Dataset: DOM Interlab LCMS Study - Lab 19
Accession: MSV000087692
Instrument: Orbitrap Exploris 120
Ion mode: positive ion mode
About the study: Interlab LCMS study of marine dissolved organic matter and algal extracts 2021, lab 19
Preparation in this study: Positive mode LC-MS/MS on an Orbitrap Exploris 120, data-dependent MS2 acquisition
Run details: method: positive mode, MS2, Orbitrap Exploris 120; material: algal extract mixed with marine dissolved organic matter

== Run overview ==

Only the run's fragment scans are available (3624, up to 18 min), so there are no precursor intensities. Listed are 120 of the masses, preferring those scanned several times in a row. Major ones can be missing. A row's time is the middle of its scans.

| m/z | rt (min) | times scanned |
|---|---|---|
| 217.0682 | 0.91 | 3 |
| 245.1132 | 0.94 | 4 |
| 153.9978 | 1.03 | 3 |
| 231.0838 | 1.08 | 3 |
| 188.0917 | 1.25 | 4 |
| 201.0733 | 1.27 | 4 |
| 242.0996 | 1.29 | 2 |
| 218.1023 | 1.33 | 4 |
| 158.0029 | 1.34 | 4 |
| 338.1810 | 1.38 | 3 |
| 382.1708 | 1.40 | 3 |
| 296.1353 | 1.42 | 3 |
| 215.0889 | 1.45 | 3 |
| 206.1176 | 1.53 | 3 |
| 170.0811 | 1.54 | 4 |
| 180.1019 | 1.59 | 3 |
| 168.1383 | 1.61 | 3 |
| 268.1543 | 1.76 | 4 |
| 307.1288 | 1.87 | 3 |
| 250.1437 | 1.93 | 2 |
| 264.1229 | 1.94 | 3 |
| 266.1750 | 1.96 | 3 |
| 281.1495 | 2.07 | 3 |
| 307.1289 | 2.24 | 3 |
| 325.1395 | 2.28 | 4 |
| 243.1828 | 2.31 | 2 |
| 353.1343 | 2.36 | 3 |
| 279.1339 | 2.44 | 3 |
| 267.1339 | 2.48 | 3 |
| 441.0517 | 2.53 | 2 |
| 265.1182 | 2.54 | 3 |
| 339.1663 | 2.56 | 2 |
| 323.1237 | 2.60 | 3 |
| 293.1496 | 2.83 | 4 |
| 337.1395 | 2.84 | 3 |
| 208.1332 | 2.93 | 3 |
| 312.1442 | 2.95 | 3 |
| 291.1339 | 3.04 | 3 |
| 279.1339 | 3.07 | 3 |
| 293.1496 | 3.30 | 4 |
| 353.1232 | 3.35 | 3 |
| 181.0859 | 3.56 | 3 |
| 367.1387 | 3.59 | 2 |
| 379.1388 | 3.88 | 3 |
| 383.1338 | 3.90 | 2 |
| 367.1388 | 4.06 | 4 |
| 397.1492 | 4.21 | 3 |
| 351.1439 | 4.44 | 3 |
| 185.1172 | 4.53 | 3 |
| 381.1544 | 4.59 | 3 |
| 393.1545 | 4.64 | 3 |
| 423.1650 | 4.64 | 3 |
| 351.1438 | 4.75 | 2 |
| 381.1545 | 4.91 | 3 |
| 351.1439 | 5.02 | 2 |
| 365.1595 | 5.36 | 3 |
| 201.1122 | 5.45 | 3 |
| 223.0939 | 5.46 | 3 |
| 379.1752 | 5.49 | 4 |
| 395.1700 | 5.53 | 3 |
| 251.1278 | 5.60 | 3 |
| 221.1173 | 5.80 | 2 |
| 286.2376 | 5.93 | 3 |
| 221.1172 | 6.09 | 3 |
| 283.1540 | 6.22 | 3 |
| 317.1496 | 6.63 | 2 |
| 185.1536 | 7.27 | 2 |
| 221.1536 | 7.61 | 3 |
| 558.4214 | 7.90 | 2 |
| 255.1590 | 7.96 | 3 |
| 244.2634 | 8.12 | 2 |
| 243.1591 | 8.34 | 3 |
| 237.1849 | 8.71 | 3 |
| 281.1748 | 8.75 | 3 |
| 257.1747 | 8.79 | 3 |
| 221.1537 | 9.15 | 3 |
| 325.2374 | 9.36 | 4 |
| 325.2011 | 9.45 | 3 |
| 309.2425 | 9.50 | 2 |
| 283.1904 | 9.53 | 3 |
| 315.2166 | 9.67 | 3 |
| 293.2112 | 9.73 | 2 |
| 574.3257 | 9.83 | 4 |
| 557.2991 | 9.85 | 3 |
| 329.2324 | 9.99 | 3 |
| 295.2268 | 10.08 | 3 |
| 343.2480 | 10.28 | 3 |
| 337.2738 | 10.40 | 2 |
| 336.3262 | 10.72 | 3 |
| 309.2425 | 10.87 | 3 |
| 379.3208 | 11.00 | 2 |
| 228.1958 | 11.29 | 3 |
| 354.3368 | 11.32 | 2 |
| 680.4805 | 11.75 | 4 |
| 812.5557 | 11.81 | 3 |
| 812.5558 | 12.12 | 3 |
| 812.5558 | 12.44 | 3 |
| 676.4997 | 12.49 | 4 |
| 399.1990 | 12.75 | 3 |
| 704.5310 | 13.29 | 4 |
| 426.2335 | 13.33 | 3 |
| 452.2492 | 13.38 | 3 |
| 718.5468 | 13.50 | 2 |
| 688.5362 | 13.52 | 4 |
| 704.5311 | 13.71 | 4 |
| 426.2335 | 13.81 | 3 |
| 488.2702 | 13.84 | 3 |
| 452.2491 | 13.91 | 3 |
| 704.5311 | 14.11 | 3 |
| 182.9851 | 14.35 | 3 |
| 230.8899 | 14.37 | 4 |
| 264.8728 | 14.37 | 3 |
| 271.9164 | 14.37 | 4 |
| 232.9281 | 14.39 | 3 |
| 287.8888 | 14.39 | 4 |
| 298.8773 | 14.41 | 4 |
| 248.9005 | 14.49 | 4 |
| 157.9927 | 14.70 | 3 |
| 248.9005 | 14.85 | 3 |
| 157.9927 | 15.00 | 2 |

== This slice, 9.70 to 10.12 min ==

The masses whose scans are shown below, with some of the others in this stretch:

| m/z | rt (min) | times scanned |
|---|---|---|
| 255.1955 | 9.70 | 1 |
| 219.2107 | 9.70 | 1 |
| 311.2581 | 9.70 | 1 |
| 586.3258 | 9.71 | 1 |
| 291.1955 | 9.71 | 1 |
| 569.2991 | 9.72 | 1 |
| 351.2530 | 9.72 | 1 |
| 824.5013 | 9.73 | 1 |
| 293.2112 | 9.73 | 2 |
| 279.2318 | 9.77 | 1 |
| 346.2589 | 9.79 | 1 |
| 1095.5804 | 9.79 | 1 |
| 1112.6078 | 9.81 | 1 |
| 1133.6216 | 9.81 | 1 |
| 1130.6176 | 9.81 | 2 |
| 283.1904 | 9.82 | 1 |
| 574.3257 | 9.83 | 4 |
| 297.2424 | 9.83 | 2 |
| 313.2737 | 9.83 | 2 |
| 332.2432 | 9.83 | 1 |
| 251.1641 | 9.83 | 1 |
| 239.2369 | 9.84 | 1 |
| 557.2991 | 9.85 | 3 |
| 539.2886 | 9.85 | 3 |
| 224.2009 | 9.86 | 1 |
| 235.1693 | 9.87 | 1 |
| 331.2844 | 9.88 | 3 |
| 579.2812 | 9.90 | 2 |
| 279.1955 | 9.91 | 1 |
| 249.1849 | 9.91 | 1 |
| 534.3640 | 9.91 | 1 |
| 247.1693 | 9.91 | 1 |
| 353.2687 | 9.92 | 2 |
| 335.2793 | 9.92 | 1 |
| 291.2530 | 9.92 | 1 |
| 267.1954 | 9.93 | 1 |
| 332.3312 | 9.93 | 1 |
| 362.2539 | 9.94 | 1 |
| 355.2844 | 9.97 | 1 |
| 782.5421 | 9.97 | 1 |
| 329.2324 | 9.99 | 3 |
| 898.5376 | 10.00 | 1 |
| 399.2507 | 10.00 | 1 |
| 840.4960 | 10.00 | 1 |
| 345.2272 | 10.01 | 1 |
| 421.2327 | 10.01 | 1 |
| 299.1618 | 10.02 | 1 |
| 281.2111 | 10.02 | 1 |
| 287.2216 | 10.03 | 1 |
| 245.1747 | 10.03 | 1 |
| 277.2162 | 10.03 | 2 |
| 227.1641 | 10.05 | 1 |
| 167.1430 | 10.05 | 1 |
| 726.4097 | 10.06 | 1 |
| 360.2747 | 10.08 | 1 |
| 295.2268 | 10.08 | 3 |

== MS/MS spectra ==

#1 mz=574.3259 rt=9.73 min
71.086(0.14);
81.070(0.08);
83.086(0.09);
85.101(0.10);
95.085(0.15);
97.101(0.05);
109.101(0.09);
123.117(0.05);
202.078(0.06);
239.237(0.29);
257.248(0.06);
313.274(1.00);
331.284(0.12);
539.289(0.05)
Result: Tentatively the lipid SQMG 16:0 (C25H48O11S, [M+NH4]+).
Annotated peaks:
- 539.289 = C25H47O10S+
- 331.284 = C19H39O4+
- 313.274 = C19H37O3+
- 257.248 = C16H33O2+
- 239.237 = C16H31O+
- 109.101 = C8H13+
- 97.101 = C7H13+
- 95.085 = C7H11+
- 85.101 = C6H13+
- 83.086 = C6H11+
- 81.070 = C6H9+
- 71.086 = C5H11+

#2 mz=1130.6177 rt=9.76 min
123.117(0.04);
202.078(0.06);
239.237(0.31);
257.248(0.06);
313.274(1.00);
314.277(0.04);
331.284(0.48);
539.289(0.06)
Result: Appears at about the same time as scan 1, and together they fit one molecule, C25H48O11S, as [M+NH4]+ there and [2M+NH4]+ here. Tentatively the lipid SQMG 16:0 (C25H48O11S, [2M+NH4]+). This ion alone may not settle the call.
Annotated peaks:
- 331.284 = C19H39O4+
- 313.274 = C19H37O3+
- 257.248 = C16H33O2+
- 239.237 = C16H31O+

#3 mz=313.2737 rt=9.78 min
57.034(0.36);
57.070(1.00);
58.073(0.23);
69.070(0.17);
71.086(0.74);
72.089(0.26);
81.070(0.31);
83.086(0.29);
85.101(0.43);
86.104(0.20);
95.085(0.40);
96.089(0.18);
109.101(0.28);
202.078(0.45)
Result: Likely the lipid MG 16:0 (C19H38O4, [M+H-H2O]+).
Annotated peaks:
- 109.101 = C8H13+
- 95.085 = C7H11+
- 85.101 = C6H13+
- 83.086 = C6H11+
- 81.070 = C6H9+
- 71.086 = C5H11+
- 69.070 = C5H9+
- 57.070 = C4H9+
- 57.034 = C3H5O+

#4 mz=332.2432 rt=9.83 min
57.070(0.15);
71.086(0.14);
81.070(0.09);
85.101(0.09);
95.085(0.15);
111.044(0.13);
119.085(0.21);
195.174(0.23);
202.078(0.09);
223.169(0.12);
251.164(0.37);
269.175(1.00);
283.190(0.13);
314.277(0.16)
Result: C17H34NO5+; most likely C17H30O5 as [M+NH4]+. No structure assigned.
Annotated peaks:
- 283.190 = C16H27O4+
- 269.175 = C15H25O4+
- 251.164 = C15H23O3+
- 223.169 = C14H23O2+
- 195.174 = C13H23O+
- 119.085 = C9H11+
- 111.044 = C6H7O2+
- 95.085 = C7H11+
- 85.101 = C6H13+
- 81.070 = C6H9+
- 71.086 = C5H11+
- 57.070 = C4H9+

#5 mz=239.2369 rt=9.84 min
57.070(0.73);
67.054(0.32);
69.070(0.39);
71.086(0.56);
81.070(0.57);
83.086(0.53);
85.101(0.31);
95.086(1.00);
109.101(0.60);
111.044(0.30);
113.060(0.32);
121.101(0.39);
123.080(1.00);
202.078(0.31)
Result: Best ion formula, uncertain: C16H31O+.
Annotated peaks:
- 109.101 = C8H13+
- 95.086 = C7H11+
- 85.101 = C6H13+
- 83.086 = C6H11+
- 81.070 = C6H9+
- 71.086 = C5H11+
- 69.070 = C5H9+
- 67.054 = C5H7+
- 57.070 = C4H9+
Possible structures for C16H30O [M+H]+ (probability):
- hexadec-9-en-2-one, CCCCCCC=CCCCCCCC(C)=O 0.04
- Hexadec-8-en-2-one, CCCCCCCC=CCCCCCC(C)=O 0.04
- hexadec-11-en-2-one, CCCCC=CCCCCCCCCC(C)=O 0.03
- none of these 0.89

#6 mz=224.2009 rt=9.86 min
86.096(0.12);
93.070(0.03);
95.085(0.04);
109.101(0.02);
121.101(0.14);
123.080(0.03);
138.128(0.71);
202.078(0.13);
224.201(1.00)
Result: C14H26NO+; most likely C14H25NO as [M+H]+. No structure assigned.
Annotated peaks:
- 224.201 = precursor
- 138.128 = C9H16N+
- 95.085 = C7H11+
- 93.070 = C7H9+
- 86.096 = C5H12N+

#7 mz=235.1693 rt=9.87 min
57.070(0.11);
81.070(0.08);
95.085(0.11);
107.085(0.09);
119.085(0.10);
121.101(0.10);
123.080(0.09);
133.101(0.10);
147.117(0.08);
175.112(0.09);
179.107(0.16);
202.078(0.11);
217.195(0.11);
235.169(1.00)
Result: C15H23O2+; most likely C15H22O2 as [M+H]+. No structure assigned.
Annotated peaks:
- 235.169 = precursor
- 179.107 = C11H15O2+
- 175.112 = C12H15O+
- 147.117 = C11H15+
- 133.101 = C10H13+
- 119.085 = C9H11+
- 107.085 = C8H11+
- 95.085 = C7H11+
- 81.070 = C6H9+
- 57.070 = C4H9+

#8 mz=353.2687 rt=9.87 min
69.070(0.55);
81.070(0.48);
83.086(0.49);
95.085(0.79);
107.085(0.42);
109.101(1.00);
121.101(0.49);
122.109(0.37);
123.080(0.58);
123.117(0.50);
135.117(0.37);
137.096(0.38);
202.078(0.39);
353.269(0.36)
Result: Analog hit: FA 18:2;O | [M+H]+ | delta +56.0262 | +C3H4O. That gives C21H36O4 ([M+H]+). Treat the relationship as a lead only.
Annotated peaks:
- 353.269 = precursor
- 135.117 = C10H15+
- 109.101 = C8H13+
- 107.085 = C8H11+
- 95.085 = C7H11+
- 83.086 = C6H11+
- 81.070 = C6H9+
- 69.070 = C5H9+

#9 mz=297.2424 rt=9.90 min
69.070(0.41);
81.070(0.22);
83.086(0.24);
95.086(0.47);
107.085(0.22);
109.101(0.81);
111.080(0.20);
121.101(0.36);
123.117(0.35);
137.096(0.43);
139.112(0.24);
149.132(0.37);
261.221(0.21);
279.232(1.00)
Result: The ion is C18H33O3+.
Annotated peaks:
- 279.232 = C18H31O2+
- 261.221 = C18H29O+
- 149.132 = C11H17+
- 139.112 = C9H15O+
- 111.080 = C7H11O+
- 109.101 = C8H13+
- 107.085 = C8H11+
- 95.086 = C7H11+
- 83.086 = C6H11+
- 81.070 = C6H9+
- 69.070 = C5H9+

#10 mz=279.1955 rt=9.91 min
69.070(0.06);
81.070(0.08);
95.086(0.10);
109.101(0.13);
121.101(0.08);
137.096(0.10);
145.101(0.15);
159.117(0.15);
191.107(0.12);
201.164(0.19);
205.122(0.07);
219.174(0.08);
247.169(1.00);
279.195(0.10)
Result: The ion is C17H27O3+.
Annotated peaks:
- 279.195 = precursor
- 247.169 = C16H23O2+
- 219.174 = C15H23O+
- 205.122 = C13H17O2+
- 201.164 = C15H21+
- 191.107 = C12H15O2+
- 159.117 = C12H15+
- 145.101 = C11H13+
- 109.101 = C8H13+
- 95.086 = C7H11+
- 81.070 = C6H9+
- 69.070 = C5H9+

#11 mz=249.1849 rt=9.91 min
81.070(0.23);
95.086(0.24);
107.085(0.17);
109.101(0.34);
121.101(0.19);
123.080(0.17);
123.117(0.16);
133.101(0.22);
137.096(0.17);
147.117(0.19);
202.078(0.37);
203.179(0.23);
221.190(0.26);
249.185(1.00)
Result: The ion is C16H25O2+.
Annotated peaks:
- 249.185 = precursor
- 221.190 = C15H25O+
- 203.179 = C15H23+
- 147.117 = C11H15+
- 133.101 = C10H13+
- 109.101 = C8H13+
- 107.085 = C8H11+
- 95.086 = C7H11+
- 81.070 = C6H9+

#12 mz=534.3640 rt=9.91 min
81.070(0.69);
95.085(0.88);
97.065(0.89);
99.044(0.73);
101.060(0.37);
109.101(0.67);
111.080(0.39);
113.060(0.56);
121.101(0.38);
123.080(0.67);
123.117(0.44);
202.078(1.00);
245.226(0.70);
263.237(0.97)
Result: Low-mass fragments fit 113.060 C6H9O2+, 111.080 C7H11O+, 109.101 C8H13+, 101.060 C5H9O2+, 99.044 C5H7O2+, 97.065 C6H9O+, 95.085 C7H11+, 81.070 C6H9+. No formula scored well. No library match.

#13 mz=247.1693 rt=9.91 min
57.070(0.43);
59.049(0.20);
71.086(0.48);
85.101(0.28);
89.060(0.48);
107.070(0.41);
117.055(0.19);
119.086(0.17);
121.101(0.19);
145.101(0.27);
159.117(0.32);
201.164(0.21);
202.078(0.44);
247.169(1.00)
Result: The ion is C16H23O2+.
Annotated peaks:
- 247.169 = precursor
- 201.164 = C15H21+
- 159.117 = C12H15+
- 145.101 = C11H13+
- 119.086 = C9H11+
- 85.101 = C6H13+
- 71.086 = C5H11+
- 59.049 = C3H7O+
- 57.070 = C4H9+

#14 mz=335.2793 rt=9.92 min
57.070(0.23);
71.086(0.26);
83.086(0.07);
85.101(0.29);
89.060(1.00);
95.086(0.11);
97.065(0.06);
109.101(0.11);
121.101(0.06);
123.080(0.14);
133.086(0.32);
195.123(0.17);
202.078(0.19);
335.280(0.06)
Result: Tentatively 2-[2-[2-(2-decoxyethoxy)ethoxy]ethoxy]ethanol, CCCCCCCCCCOCCOCCOCCOCCO or a related isomer (C18H38O5, [M+H]+). Class: Organooxygen compounds.
Annotated peaks:
- 335.280 = precursor
- 195.123 = C8H19O5+
- 109.101 = C8H13+
- 97.065 = C6H9O+
- 95.086 = C7H11+
- 85.101 = C6H13+
- 83.086 = C6H11+
- 71.086 = C5H11+
- 57.070 = C4H9+

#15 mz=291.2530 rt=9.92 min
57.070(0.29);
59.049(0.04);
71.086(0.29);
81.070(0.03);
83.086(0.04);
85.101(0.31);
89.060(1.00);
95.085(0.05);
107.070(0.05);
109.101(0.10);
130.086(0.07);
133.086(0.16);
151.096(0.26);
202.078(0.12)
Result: Tentatively 2-[2-(2-decoxyethoxy)ethoxy]ethanol, CCCCCCCCCCOCCOCCOCCO or a related isomer (C16H34O4, [M+H]+). Class: Organooxygen compounds.
Annotated peaks:
- 151.096 = C6H15O4+
- 109.101 = C8H13+
- 107.070 = C4H11O3+
- 95.085 = C7H11+
- 85.101 = C6H13+
- 71.086 = C5H11+
- 59.049 = C3H7O+
- 57.070 = C4H9+

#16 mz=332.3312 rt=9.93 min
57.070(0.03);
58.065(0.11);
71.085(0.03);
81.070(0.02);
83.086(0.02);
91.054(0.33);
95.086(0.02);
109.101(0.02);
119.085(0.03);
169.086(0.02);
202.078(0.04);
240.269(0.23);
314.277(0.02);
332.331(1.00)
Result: Likely Benzyl-dimethyl-tetradecylammonium, CCCCCCCCCCCCCC[N+](C)(C)Cc1ccccc1 or a close isomer (C23H42N, [M]+). Class: Benzene and substituted derivatives.
Annotated peaks:
- 332.331 = precursor
- 240.269 = C16H34N+
- 119.085 = C9H11+
- 109.101 = C8H13+
- 95.086 = C7H11+
- 91.054 = C7H7+
- 83.086 = C6H11+
- 81.070 = C6H9+
- 71.085 = C5H11+
- 58.065 = C3H8N+
- 57.070 = C4H9+

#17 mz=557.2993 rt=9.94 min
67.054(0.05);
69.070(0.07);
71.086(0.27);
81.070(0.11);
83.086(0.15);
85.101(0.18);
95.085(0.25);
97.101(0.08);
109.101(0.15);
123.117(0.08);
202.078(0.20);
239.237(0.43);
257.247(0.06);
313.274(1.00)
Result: This mass peaks at the same time as that of scan 1, and together they fit one molecule, C25H48O11S, as [M+NH4]+ there and [M+H]+ here. So this ion is probably C25H49O11S+.
Annotated peaks:
- 313.274 = C19H37O3+
- 257.247 = C16H33O2+
- 239.237 = C16H31O+
- 109.101 = C8H13+
- 97.101 = C7H13+
- 95.085 = C7H11+
- 85.101 = C6H13+
- 83.086 = C6H11+
- 81.070 = C6H9+
- 71.086 = C5H11+
- 69.070 = C5H9+
- 67.054 = C5H7+

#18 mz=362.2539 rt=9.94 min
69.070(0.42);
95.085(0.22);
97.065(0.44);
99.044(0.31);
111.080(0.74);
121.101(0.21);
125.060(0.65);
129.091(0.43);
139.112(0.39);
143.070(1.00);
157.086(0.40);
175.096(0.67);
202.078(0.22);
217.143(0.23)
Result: C18H36NO6+; most likely C18H32O6 as [M+NH4]+. No structure assigned.
Annotated peaks:
- 217.143 = C11H21O4+
- 175.096 = C8H15O4+
- 157.086 = C8H13O3+
- 143.070 = C7H11O3+
- 139.112 = C9H15O+
- 129.091 = C7H13O2+
- 125.060 = C7H9O2+
- 111.080 = C7H11O+
- 99.044 = C5H7O2+
- 97.065 = C6H9O+
- 95.085 = C7H11+
- 69.070 = C5H9+

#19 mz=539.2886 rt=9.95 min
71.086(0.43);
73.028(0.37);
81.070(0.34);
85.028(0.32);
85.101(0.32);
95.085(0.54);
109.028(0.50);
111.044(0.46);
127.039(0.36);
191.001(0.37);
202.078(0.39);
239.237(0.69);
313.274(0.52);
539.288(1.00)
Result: This mass peaks at the same time as that of scan 1, and together they fit one molecule, C25H48O11S, as [M+NH4]+ there and [M+H-H2O]+ here. The ion is then C25H47O10S+.
Annotated peaks:
- 539.288 = precursor
- 313.274 = C19H37O3+
- 239.237 = C16H31O+
- 191.001 = C6H7O5S+
- 127.039 = C6H7O3+
- 111.044 = C6H7O2+
- 109.028 = C6H5O2+
- 95.085 = C7H11+
- 85.101 = C6H13+
- 85.028 = C4H5O2+
- 81.070 = C6H9+
- 73.028 = C3H5O2+
- 71.086 = C5H11+

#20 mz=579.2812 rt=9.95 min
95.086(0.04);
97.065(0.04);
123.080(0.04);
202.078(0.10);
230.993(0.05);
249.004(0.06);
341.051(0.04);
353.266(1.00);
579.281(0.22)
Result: This mass peaks at the same time as that of scan 1, and together they fit one molecule, C25H48O11S, as [M+NH4]+ there and [M+Na]+ here. Likely the lipid SQMG 16:0 (C25H48O11S, [M+Na]+).
Annotated peaks:
- 579.281 = precursor
- 353.266 = C19H38NaO4+
- 341.051 = C9H18NaO10S+
- 249.004 = C6H10NaO7S+

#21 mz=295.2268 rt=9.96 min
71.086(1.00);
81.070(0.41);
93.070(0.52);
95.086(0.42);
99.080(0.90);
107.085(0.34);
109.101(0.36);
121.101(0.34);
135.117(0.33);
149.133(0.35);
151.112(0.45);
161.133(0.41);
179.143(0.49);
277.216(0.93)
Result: Tentatively the lipid FA 18:3;O (C18H30O3, [M+H]+).
Annotated peaks:
- 277.216 = C18H29O2+
- 179.143 = C12H19O+
- 161.133 = C12H17+
- 151.112 = C10H15O+
- 149.133 = C11H17+
- 135.117 = C10H15+
- 109.101 = C8H13+
- 107.085 = C8H11+
- 99.080 = C6H11O+
- 95.086 = C7H11+
- 93.070 = C7H9+
- 81.070 = C6H9+
- 71.086 = C5H11+

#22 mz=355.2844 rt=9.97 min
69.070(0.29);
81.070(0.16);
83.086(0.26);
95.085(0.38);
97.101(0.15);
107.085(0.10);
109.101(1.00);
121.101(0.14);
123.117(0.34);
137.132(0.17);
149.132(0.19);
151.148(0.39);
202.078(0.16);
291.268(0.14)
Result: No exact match. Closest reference: MG 16:1 ([M+H-H2O]+ 311.2581), shifted by +44.0262 (+C2H4O). Ion formula C21H39O4+. The link is tentative.
Annotated peaks:
- 151.148 = C11H19+
- 149.132 = C11H17+
- 137.132 = C10H17+
- 109.101 = C8H13+
- 107.085 = C8H11+
- 97.101 = C7H13+
- 95.085 = C7H11+
- 83.086 = C6H11+
- 81.070 = C6H9+
- 69.070 = C5H9+

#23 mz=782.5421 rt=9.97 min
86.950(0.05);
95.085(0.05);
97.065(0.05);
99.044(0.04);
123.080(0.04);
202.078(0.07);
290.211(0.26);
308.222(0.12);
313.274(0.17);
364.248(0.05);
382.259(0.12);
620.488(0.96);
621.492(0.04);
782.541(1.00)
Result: Mass differences fit C6H10O5 to 620.488. Low-mass fragments fit 97.065 C6H9O+, 95.085 C7H11+. No formula scored well. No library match.

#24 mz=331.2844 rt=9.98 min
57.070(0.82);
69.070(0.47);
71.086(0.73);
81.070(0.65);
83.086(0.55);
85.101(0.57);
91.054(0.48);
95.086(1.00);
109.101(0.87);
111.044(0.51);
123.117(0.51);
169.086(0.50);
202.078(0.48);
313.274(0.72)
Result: This mass peaks at the same time as that of scan 3, and together they fit one molecule, C19H38O4, as [M+H-H2O]+ there and [M+H]+ here. Likely the lipid MG 16:0 (C19H38O4, [M+H]+).
Annotated peaks:
- 313.274 = C19H37O3+
- 111.044 = C6H7O2+
- 109.101 = C8H13+
- 95.086 = C7H11+
- 91.054 = C7H7+
- 85.101 = C6H13+
- 83.086 = C6H11+
- 81.070 = C6H9+
- 71.086 = C5H11+
- 69.070 = C5H9+
- 57.070 = C4H9+

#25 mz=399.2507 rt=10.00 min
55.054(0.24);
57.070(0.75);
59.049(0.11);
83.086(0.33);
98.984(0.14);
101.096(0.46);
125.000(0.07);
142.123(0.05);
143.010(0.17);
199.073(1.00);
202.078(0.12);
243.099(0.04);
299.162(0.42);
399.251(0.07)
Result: Tri(butoxyethyl)phosphate, CCCCOCCOP(=O)(OCCOCCCC)OCCOCCCC; C18H39O7P, [M+H]+. No standard was run. Class: Organic phosphoric acids and derivatives.
Annotated peaks:
- 399.251 = precursor
- 299.162 = C12H28O6P+ (*OP(=O)(OCCOCCCC)OCCOCCCC)
- 199.073 = C6H16O5P+
- 143.010 = C2H8O5P+
- 125.000 = C2H6O4P+
- 101.096 = C6H13O+ (*CCOCCCC)
- 98.984 = H4O4P+
- 83.086 = C6H11+
- 59.049 = C3H7O+
- 57.070 = C4H9+ (*CCCC)
- 55.054 = C4H7+
Possible structures for C18H39O7P [M+H]+ (probability):
- Tri(butoxyethyl)phosphate, CCCCOCCOP(=O)(OCCOCCCC)OCCOCCCC 0.97
- none of these 0.03

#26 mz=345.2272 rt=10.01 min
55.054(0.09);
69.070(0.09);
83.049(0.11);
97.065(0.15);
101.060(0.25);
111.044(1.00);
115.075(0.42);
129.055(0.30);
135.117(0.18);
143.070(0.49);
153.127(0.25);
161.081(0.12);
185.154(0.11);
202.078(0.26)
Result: Comes out with scan 18, and together they fit one molecule, C18H32O6, as [M+NH4]+ there and [M+H]+ here. That would make the ion C18H33O6+.
Annotated peaks:
- 185.154 = C11H21O2+
- 161.081 = C7H13O4+
- 153.127 = C10H17O+
- 143.070 = C7H11O3+
- 135.117 = C10H15+
- 129.055 = C6H9O3+
- 115.075 = C6H11O2+
- 111.044 = C6H7O2+
- 101.060 = C5H9O2+
- 97.065 = C6H9O+
- 83.049 = C5H7O+
- 69.070 = C5H9+
- 55.054 = C4H7+

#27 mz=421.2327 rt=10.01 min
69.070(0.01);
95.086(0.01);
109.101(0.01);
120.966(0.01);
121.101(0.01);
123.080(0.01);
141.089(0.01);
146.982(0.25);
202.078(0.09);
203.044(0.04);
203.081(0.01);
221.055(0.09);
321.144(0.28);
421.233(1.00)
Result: Comes out with scan 25, and the two masses fit one molecule, C18H39O7P, as [M+H]+ there and [M+Na]+ here. That would make the ion C18H39NaO7P+.
Annotated peaks:
- 421.233 = precursor
- 321.144 = C12H27NaO6P+
- 221.055 = C6H15NaO5P+
- 203.044 = C6H13NaO4P+
- 146.982 = C2H5NaO4P+
- 141.089 = C6H14NaO2+
- 109.101 = C8H13+
- 95.086 = C7H11+
Possible structures for C18H39O7P [M+Na]+ (probability):
- Tri(butoxyethyl)phosphate, CCCCOCCOP(=O)(OCCOCCCC)OCCOCCCC 0.17
- none of these 0.83

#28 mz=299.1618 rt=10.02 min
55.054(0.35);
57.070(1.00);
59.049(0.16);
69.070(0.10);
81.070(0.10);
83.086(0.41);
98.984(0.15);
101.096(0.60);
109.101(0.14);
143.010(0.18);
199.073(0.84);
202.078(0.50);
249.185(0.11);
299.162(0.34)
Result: Formula C12H27O6P, ion [M+H]+. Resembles Bis(2-butoxyethyl) hydrogen phosphate (CCCCOCCOP(=O)(O)OCCOCCCC) but not peak for peak; possibly an isomer.
Annotated peaks:
- 299.162 = precursor
- 199.073 = C6H16O5P+
- 143.010 = C2H8O5P+
- 101.096 = C6H13O+
- 98.984 = H4O4P+
- 83.086 = C6H11+
- 59.049 = C3H7O+
- 57.070 = C4H9+
- 55.054 = C4H7+

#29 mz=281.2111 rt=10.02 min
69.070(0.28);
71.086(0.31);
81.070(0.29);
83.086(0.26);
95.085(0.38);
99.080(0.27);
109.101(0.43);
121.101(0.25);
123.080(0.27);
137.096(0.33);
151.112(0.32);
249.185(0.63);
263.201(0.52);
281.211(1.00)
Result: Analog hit: FA 18:3;O | [M+H]+ | delta -14.0157 | -CH2. Likely C17H28O3, observed as [M+H]+. Treat the relationship as a lead only.
Annotated peaks:
- 281.211 = precursor
- 263.201 = C17H27O2+
- 151.112 = C10H15O+
- 109.101 = C8H13+
- 99.080 = C6H11O+
- 95.085 = C7H11+
- 83.086 = C6H11+
- 81.070 = C6H9+
- 71.086 = C5H11+
- 69.070 = C5H9+

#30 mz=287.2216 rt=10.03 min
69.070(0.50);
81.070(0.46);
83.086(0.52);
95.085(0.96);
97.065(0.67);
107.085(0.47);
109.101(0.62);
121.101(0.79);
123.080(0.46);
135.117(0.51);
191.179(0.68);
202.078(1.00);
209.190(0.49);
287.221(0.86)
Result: C16H31O4+; most likely C16H30O4 as [M+H]+. No structure assigned.
Annotated peaks:
- 287.221 = precursor
- 209.190 = C14H25O+
- 191.179 = C14H23+
- 135.117 = C10H15+
- 109.101 = C8H13+
- 107.085 = C8H11+
- 97.065 = C6H9O+
- 95.085 = C7H11+
- 83.086 = C6H11+
- 81.070 = C6H9+
- 69.070 = C5H9+

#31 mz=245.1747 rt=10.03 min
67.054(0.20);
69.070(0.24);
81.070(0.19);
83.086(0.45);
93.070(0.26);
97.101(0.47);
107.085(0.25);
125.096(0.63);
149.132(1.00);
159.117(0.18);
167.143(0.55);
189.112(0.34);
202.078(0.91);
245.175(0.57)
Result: C13H25O4+; most likely C13H24O4 as [M+H]+. No structure assigned.
Annotated peaks:
- 245.175 = precursor
- 189.112 = C9H17O4+
- 167.143 = C11H19O+
- 159.117 = C12H15+
- 149.132 = C11H17+
- 125.096 = C8H13O+
- 107.085 = C8H11+
- 97.101 = C7H13+
- 93.070 = C7H9+
- 83.086 = C6H11+
- 81.070 = C6H9+
- 69.070 = C5H9+
- 67.054 = C5H7+
Possible structures for C13H24O4 [M+H]+ (probability):
- 12-methoxy-12-oxododecanoic acid, COC(=O)CCCCCCCCCCC(=O)O 0.08
- Brassylic acid, O=C(O)CCCCCCCCCCCC(=O)O 0.03
- none of these 0.89

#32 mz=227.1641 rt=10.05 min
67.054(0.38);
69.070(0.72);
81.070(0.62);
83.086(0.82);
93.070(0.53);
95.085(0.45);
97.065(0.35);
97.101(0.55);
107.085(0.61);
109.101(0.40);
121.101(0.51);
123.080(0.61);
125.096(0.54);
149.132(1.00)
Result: Appears at about the same time as scan 31, and the two masses fit one molecule, C13H24O4, as [M+H]+ there and [M+H-H2O]+ here. The ion is then C13H23O3+.
Annotated peaks:
- 149.132 = C11H17+
- 125.096 = C8H13O+
- 109.101 = C8H13+
- 107.085 = C8H11+
- 97.101 = C7H13+
- 97.065 = C6H9O+
- 95.085 = C7H11+
- 93.070 = C7H9+
- 83.086 = C6H11+
- 81.070 = C6H9+
- 69.070 = C5H9+
- 67.054 = C5H7+

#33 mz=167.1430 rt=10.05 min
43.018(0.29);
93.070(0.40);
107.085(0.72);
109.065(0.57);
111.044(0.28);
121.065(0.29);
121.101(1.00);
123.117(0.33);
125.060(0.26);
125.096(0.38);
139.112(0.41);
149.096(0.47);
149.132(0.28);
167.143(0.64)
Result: The ion is C11H19O+.
Annotated peaks:
- 167.143 = precursor
- 149.132 = C11H17+
- 139.112 = C9H15O+
- 125.096 = C8H13O+
- 109.065 = C7H9O+
- 107.085 = C8H11+
- 93.070 = C7H9+
- 43.018 = C2H3O+

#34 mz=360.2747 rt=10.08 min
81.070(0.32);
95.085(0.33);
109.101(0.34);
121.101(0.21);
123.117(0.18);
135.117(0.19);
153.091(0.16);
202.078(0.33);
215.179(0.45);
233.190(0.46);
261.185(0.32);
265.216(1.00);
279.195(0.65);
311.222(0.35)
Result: C19H38NO5+; most likely C19H34O5 as [M+NH4]+. No structure assigned.
Annotated peaks:
- 311.222 = C18H31O4+
- 279.195 = C17H27O3+
- 265.216 = C17H29O2+
- 261.185 = C17H25O2+
- 233.190 = C16H25O+
- 215.179 = C16H23+
- 153.091 = C9H13O2+
- 135.117 = C10H15+
- 109.101 = C8H13+
- 95.085 = C7H11+
- 81.070 = C6H9+

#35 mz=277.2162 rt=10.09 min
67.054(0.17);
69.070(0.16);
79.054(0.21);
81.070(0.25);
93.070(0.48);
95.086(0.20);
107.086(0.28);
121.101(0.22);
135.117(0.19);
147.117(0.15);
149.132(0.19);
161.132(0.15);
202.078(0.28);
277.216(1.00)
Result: Elutes with scan 21, and together they fit one molecule, C18H30O3, as [M+H]+ there and [M+H-H2O]+ here. The ion is then C18H29O2+.
Annotated peaks:
- 277.216 = precursor
- 161.132 = C12H17+
- 149.132 = C11H17+
- 147.117 = C11H15+
- 135.117 = C10H15+
- 107.086 = C8H11+
- 95.086 = C7H11+
- 93.070 = C7H9+
- 81.070 = C6H9+
- 79.054 = C6H7+
- 69.070 = C5H9+
- 67.054 = C5H7+

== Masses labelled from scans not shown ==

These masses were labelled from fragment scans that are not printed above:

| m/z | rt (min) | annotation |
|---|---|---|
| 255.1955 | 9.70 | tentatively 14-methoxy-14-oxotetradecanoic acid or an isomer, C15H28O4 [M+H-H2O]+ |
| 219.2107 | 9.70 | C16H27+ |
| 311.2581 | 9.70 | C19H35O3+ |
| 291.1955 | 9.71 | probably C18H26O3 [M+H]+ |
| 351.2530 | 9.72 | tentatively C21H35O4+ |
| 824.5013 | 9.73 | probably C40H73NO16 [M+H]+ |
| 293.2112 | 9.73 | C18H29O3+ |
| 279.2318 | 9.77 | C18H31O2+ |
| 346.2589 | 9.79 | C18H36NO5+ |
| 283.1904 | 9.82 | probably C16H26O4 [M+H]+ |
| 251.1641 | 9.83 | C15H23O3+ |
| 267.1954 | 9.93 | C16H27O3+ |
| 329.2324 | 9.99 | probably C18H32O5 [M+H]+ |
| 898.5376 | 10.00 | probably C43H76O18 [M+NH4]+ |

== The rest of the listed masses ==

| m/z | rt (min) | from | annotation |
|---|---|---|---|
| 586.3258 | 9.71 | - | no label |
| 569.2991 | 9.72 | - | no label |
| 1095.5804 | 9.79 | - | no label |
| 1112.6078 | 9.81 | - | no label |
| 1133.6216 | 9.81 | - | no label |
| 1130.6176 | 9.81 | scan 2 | tentatively SQMG 16:0, C25H48O11S [2M+NH4]+ |
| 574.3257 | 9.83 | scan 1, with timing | probably [M+NH4]+ of the molecule that gives 579.2812 (likely SQMG 16:0) |
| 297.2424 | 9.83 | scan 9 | C18H33O3+ |
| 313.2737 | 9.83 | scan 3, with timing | probably [M+H-H2O]+ of the molecule that gives 331.2844 (likely MG 16:0) |
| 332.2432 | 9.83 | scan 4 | probably C17H30O5 [M+NH4]+ |
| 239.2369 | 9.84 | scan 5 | tentatively C16H31O+ |
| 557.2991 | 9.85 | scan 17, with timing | probably [M+H]+ of the molecule that gives 579.2812 (likely SQMG 16:0) |
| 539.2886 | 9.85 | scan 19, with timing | probably [M+H-H2O]+ of the molecule that gives 1130.6176 (tentatively SQMG 16:0) |
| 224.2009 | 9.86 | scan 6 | probably C14H25NO [M+H]+ |
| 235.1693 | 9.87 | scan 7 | probably C15H22O2 [M+H]+ |
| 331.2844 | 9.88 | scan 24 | likely MG 16:0, C19H38O4 [M+H]+ |
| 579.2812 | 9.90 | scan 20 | likely SQMG 16:0, C25H48O11S [M+Na]+ |
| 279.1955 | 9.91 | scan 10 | C17H27O3+ |
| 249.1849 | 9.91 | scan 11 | C16H25O2+ |
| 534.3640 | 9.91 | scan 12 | no label |
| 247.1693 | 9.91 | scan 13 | C16H23O2+ |
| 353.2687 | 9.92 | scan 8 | probably C21H36O4 [M+H]+ |
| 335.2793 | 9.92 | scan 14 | tentatively 2-[2-[2-(2-decoxyethoxy)ethoxy]ethoxy]ethanol or an isomer, C18H38O5 [M+H]+, usually a lab contaminant |
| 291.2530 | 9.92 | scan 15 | tentatively 2-[2-(2-decoxyethoxy)ethoxy]ethanol or an isomer, C16H34O4 [M+H]+, usually a lab contaminant |
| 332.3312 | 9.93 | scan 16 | likely Benzyl-dimethyl-tetradecylammonium or an isomer, C23H42N [M]+, usually a lab contaminant |
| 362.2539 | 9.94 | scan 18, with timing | probably [M+NH4]+ of the molecule that gives 345.2272 (C18H32O6) |
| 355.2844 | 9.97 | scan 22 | C21H39O4+ |
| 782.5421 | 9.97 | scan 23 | no label |
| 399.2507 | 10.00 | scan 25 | Tri(butoxyethyl)phosphate, C18H39O7P [M+H]+, usually a lab contaminant |
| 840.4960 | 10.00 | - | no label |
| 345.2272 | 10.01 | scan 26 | probably C18H32O6 [M+H]+ |
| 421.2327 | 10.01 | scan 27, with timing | probably [M+Na]+ of the molecule that gives 399.2507 (Tri(butoxyethyl)phosphate), usually a lab contaminant |
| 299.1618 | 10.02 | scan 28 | tentatively Bis(2-butoxyethyl) hydrogen phosphate or an isomer, C12H27O6P [M+H]+, usually a lab contaminant |
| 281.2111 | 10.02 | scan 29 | probably C17H28O3 [M+H]+ |
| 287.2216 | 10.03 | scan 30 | probably C16H30O4 [M+H]+ |
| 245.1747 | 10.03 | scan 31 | probably C13H24O4 [M+H]+ |
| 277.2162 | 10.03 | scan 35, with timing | probably [M+H-H2O]+ of the molecule that gives 295.2268 (tentatively FA 18:3;O) |
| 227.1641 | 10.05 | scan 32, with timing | probably [M+H-H2O]+ of the molecule that gives 245.1747 (C13H24O4) |
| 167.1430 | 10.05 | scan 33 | C11H19O+ |
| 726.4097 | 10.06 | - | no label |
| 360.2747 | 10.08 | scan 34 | probably C19H34O5 [M+NH4]+ |
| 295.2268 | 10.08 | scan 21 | tentatively FA 18:3;O, C18H30O3 [M+H]+ |

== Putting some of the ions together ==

- At 9.81 min, 2 masses probably come from one molecule, tentatively SQMG 16:0 (C25H48O11S): 1130.6176 [2M+NH4]+ and 539.2886 [M+H-H2O]+.
- At 9.88 min, 2 masses probably come from one molecule, likely MG 16:0 (C19H38O4): 331.2844 [M+H]+ and 313.2737 [M+H-H2O]+.
- At 9.90 min, 3 masses probably come from one molecule, likely SQMG 16:0 (C25H48O11S): 579.2812 [M+Na]+, 557.2991 [M+H]+ and 574.3257 [M+NH4]+.
- At 10.00 min, 2 masses probably come from one molecule, Tri(butoxyethyl)phosphate (C18H39O7P), usually a lab contaminant: 399.2507 [M+H]+ and 421.2327 [M+Na]+.
- At 10.01 min, 2 masses probably come from one molecule, C18H32O6: 345.2272 [M+H]+ and 362.2539 [M+NH4]+.
- At 10.03 min, 2 masses probably come from one molecule, C13H24O4: 245.1747 [M+H]+ and 227.1641 [M+H-H2O]+.
- At 10.08 min, 2 masses probably come from one molecule, tentatively FA 18:3;O (C18H30O3): 295.2268 [M+H]+ and 277.2162 [M+H-H2O]+.